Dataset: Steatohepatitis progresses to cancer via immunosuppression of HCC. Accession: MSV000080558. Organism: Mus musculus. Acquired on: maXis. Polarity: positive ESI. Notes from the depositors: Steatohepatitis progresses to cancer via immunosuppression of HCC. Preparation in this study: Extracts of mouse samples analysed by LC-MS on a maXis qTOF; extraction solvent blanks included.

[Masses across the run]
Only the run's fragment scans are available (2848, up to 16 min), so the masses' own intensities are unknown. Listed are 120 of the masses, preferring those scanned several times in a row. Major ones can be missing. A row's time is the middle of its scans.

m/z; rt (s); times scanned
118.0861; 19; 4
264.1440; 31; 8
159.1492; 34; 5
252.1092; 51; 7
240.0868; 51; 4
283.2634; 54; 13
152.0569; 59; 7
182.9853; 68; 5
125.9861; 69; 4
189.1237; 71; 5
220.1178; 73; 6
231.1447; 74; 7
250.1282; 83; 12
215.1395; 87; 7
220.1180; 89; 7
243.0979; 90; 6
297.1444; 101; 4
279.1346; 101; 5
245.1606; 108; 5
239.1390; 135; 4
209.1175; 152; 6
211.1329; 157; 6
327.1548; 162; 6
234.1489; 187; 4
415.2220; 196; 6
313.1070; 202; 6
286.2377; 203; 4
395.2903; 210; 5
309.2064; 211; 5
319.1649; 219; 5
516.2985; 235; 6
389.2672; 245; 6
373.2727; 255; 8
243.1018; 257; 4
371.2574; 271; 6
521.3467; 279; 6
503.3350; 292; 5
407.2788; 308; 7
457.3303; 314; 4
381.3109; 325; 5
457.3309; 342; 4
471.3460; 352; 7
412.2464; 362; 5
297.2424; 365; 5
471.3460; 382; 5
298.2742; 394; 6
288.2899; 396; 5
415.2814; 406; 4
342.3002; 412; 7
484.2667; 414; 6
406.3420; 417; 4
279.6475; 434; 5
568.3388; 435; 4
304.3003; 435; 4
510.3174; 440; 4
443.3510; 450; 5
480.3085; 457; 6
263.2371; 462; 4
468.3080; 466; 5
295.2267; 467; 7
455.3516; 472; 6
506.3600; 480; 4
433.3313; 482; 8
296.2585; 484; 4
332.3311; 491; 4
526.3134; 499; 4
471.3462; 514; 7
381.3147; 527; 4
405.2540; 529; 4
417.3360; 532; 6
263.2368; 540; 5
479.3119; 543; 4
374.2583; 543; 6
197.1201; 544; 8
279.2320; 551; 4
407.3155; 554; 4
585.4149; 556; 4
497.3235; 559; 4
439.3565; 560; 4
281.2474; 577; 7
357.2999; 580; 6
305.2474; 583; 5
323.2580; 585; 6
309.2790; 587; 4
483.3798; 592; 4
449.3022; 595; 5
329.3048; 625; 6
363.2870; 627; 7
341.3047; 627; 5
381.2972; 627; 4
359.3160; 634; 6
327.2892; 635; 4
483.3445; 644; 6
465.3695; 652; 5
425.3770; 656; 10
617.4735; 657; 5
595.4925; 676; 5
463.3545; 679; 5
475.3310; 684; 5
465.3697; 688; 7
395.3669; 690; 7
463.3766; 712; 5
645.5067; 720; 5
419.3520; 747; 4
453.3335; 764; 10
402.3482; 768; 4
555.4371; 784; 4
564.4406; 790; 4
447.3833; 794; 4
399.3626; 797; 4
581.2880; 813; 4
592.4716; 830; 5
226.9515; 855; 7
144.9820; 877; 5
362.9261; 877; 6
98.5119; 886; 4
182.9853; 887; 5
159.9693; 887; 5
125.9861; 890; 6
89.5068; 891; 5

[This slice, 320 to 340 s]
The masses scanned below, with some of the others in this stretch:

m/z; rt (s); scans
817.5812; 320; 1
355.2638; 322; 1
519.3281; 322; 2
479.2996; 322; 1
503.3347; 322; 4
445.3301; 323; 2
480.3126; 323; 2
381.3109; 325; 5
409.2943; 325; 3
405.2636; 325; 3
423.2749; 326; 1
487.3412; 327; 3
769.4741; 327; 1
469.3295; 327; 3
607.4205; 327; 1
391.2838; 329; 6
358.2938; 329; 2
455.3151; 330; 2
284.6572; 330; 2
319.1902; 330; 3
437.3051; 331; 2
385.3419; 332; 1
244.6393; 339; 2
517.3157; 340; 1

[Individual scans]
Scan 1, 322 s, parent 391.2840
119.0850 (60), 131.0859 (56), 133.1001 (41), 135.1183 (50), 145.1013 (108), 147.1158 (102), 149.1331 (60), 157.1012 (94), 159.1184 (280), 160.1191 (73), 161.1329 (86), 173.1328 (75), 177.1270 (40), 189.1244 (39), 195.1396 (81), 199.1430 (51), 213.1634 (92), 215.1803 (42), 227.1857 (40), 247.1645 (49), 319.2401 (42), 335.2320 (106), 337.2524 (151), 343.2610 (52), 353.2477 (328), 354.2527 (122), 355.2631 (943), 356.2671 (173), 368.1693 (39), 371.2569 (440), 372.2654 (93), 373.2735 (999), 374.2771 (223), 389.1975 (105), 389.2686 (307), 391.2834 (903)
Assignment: The ion is C24H39O4+. (p = 1.00). Likely class: Steroids and steroid derivatives.
Annotated peaks:
391.2834 C24H39O4+ (precursor)
373.2735 C24H37O3+ (loss of H2O)
355.2631 C24H35O2+ (loss of 2 H2O)
337.2524 C24H33O+ (loss of 3 H2O)
215.1803 C16H23+
213.1634 C16H21+
173.1328 C13H17+
161.1329 C12H17+
157.1012 C12H13+
149.1331 C11H17+
147.1158 C11H15+
145.1013 C11H13+
131.0859 C10H11+
119.0850 C9H11+

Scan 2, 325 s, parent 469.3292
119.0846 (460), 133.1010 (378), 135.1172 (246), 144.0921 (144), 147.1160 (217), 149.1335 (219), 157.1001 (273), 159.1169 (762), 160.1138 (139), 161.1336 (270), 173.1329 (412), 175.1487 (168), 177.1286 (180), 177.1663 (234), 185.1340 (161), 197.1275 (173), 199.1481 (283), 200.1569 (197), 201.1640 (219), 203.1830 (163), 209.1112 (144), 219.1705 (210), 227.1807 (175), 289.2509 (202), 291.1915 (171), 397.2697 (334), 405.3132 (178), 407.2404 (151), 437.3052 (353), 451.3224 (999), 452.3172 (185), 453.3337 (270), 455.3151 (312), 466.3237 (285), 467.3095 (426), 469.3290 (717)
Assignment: Tentative composition C30H45O4+. This scan alone may not settle the call.

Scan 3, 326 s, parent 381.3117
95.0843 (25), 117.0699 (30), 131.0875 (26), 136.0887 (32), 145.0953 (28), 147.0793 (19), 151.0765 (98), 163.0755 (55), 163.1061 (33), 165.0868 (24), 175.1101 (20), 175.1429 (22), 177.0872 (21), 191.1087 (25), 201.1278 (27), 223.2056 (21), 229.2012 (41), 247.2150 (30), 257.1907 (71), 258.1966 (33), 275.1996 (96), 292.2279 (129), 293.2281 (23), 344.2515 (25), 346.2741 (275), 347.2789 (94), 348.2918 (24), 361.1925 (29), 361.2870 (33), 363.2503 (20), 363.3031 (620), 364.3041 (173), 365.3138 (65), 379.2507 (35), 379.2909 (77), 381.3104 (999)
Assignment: Tentative composition C22H41N2O3+. This scan alone may not settle the call.

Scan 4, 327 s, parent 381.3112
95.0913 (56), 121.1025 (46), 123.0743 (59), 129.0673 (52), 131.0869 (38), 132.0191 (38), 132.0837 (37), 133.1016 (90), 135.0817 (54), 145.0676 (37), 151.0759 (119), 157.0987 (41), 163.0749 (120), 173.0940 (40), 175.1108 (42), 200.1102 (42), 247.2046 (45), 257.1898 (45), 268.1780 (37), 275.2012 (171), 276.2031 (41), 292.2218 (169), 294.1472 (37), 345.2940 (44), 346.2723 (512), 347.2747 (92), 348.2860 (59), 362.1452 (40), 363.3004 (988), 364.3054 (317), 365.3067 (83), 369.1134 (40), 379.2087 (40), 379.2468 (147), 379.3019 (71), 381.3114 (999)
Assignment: Tentative composition C22H41N2O3+. This scan alone may not settle the call. (p = 0.86).
Annotated peaks:
381.3114 C22H41N2O3+ (precursor)
363.3004 C22H39N2O2+ (loss of H2O)
346.2723 C22H36NO2+ (loss of H2O + NH3)
247.2046 C17H27O+
175.1108 C12H15O+
163.0749 C10H11O2+
151.0759 C9H11O2+
133.1016 C10H13+

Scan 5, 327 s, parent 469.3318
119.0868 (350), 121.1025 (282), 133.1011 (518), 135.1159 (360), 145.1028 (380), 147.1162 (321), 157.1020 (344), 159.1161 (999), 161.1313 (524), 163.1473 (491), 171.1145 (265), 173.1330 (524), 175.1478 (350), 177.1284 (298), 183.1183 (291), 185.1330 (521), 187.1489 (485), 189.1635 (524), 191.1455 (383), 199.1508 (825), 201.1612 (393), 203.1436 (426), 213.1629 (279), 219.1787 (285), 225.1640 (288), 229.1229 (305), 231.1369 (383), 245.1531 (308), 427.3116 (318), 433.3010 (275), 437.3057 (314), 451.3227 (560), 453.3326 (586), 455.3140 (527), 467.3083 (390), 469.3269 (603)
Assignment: Mass differences fit CH4O to 437.3057. Small ions: 173.1330 C13H17+, 163.1473 C12H19+, 159.1161 C12H15+, 147.1162 C11H15+, 133.1011 C10H13+.

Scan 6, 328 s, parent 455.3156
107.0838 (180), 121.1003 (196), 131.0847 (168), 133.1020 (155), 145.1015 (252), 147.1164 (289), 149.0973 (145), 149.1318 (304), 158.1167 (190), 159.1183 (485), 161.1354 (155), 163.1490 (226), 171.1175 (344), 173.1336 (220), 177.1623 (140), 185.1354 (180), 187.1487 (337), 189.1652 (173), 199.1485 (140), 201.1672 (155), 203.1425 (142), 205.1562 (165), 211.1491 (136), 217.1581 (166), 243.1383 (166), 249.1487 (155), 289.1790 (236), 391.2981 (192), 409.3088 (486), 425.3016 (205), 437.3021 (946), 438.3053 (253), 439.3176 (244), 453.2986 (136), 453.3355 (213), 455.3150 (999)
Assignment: Tentative composition C29H43O4+. This scan alone may not settle the call.

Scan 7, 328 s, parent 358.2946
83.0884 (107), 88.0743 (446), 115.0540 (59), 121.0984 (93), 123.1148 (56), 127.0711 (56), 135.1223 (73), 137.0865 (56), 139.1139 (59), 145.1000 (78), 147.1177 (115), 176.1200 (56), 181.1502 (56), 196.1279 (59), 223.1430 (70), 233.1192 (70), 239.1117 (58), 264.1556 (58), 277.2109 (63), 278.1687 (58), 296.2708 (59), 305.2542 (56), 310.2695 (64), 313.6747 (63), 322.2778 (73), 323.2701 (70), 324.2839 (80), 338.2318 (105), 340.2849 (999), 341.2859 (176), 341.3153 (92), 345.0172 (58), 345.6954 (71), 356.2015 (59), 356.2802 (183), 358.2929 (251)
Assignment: Tentative composition C20H40NO4+.

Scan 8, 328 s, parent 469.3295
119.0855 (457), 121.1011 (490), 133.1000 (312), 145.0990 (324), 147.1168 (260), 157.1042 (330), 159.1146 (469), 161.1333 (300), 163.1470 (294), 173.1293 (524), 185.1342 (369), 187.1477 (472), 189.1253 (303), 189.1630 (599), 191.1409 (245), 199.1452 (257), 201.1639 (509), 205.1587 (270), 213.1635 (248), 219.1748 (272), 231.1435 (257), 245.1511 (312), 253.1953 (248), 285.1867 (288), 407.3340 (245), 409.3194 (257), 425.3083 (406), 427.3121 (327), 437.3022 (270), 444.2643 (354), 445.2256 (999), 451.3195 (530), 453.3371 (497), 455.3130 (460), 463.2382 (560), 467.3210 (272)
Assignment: Tentative composition C30H45O4+.

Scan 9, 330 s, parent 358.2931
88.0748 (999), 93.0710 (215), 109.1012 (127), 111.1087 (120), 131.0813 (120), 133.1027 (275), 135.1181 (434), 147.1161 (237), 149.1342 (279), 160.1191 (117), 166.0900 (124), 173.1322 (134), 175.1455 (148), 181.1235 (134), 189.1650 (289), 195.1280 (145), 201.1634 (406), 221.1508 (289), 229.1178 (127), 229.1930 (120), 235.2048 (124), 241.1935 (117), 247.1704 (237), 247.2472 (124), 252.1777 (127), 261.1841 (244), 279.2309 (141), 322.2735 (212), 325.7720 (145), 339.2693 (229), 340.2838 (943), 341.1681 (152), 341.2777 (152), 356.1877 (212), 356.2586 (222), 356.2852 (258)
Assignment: Tentative composition C20H40NO4+. This scan alone may not settle the call.

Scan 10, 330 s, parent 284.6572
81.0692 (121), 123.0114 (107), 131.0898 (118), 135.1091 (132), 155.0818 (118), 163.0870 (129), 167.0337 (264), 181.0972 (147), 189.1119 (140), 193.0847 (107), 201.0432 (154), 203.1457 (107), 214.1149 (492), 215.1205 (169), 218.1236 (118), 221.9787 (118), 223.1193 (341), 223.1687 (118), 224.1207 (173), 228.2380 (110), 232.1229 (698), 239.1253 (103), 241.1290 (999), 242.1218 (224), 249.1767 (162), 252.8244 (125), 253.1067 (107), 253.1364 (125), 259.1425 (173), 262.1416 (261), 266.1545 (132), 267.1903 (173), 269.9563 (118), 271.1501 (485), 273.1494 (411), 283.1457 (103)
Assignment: Small ions: 81.0692 C6H9+.

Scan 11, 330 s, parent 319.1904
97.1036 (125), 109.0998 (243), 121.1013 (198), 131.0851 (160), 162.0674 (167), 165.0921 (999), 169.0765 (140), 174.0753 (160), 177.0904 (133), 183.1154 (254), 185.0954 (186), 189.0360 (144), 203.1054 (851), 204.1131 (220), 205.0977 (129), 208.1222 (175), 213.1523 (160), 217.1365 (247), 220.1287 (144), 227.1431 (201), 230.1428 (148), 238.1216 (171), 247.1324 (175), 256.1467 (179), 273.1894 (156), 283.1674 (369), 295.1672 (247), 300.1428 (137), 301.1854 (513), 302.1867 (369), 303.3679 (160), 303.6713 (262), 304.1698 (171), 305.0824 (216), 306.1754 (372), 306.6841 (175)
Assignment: The ion is C19H27O4+.

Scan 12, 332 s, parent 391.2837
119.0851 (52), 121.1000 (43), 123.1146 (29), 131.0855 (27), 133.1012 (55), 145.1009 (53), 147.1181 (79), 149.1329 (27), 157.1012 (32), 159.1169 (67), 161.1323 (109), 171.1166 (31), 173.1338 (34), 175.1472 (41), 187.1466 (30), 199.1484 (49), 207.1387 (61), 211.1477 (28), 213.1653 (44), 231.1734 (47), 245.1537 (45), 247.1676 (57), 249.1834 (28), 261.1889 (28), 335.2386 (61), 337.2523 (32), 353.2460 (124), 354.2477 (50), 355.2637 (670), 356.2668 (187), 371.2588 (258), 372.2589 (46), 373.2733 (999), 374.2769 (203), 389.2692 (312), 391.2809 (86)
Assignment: The ion is C24H39O4+. (p = 1.00). Likely class: Steroids and steroid derivatives.
Annotated peaks:
391.2809 C24H39O4+ (precursor)
373.2733 C24H37O3+ (loss of H2O)
355.2637 C24H35O2+ (loss of 2 H2O)
245.1537 C16H21O2+
231.1734 C16H23O+
207.1387 C13H19O2+
199.1484 C15H19+
175.1472 C13H19+
161.1323 C12H17+
159.1169 C12H15+
145.1009 C11H13+
133.1012 C10H13+
119.0851 C9H11+

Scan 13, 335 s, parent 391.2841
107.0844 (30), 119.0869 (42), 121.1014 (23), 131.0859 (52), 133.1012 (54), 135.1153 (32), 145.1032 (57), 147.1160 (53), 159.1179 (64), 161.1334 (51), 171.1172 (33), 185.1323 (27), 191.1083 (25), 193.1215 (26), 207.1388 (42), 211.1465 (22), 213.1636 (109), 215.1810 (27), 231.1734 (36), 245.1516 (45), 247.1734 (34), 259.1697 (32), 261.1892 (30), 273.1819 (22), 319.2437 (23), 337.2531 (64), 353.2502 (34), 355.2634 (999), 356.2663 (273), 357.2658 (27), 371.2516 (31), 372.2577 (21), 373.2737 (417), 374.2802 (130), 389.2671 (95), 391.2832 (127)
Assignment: The ion is C24H39O4+. (p = 1.00). Likely class: Steroids and steroid derivatives.
Annotated peaks:
391.2832 C24H39O4+ (precursor)
374.2802 C24H38O3+•
373.2737 C24H37O3+ (loss of H2O)
355.2634 C24H35O2+ (loss of 2 H2O)
337.2531 C24H33O+ (loss of 3 H2O)
213.1636 C16H21+
207.1388 C13H19O2+
147.1160 C11H15+
133.1012 C10H13+
131.0859 C10H11+

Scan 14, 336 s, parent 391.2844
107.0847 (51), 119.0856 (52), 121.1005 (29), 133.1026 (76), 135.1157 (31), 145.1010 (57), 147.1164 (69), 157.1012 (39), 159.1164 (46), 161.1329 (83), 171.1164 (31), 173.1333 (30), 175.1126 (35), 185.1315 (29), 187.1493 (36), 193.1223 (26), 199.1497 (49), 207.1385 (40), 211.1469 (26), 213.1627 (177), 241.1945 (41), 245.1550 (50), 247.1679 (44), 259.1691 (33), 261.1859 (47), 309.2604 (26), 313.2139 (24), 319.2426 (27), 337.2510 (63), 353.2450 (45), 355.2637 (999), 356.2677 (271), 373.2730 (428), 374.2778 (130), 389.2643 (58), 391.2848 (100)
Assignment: The ion is C24H39O4+. (p = 1.00). Likely class: Steroids and steroid derivatives.
Annotated peaks:
391.2848 C24H39O4+ (precursor)
373.2730 C24H37O3+ (loss of H2O)
355.2637 C24H35O2+ (loss of 2 H2O)
337.2510 C24H33O+ (loss of 3 H2O)
261.1859 C17H25O2+
247.1679 C16H23O2+
241.1945 C18H25+
213.1627 C16H21+
207.1385 C13H19O2+
161.1329 C12H17+
159.1164 C12H15+
147.1164 C11H15+
145.1010 C11H13+
119.0856 C9H11+
107.0847 C8H11+

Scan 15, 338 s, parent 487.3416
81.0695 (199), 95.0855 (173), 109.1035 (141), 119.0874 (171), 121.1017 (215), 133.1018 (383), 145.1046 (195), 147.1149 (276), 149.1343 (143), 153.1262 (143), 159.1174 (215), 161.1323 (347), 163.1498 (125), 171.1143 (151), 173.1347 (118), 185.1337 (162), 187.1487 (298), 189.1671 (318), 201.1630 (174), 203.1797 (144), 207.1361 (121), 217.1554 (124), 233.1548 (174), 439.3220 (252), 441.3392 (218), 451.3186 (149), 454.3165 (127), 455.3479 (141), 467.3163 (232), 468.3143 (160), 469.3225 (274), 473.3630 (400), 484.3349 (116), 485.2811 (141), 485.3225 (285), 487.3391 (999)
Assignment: The ion is C30H47O5+.

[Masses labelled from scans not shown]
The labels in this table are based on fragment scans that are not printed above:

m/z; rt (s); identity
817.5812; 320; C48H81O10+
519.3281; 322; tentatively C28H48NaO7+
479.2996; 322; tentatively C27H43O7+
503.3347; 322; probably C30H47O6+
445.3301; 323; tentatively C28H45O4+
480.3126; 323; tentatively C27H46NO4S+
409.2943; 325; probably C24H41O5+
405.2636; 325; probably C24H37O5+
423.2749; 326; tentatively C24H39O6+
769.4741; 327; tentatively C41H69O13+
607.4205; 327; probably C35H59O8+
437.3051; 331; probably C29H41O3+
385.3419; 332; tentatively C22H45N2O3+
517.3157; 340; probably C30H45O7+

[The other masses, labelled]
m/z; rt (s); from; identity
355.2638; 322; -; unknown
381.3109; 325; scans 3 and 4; tentatively C22H41N2O3+
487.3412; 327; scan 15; probably C30H47O5+
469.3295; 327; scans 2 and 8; tentatively C30H45O4+
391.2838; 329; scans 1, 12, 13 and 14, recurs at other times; C24H39O4+ (perhaps background, or a peak's tail)
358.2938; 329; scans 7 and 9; tentatively C20H40NO4+
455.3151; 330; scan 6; tentatively C29H43O4+
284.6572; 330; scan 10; unknown
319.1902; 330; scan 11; probably C19H27O4+
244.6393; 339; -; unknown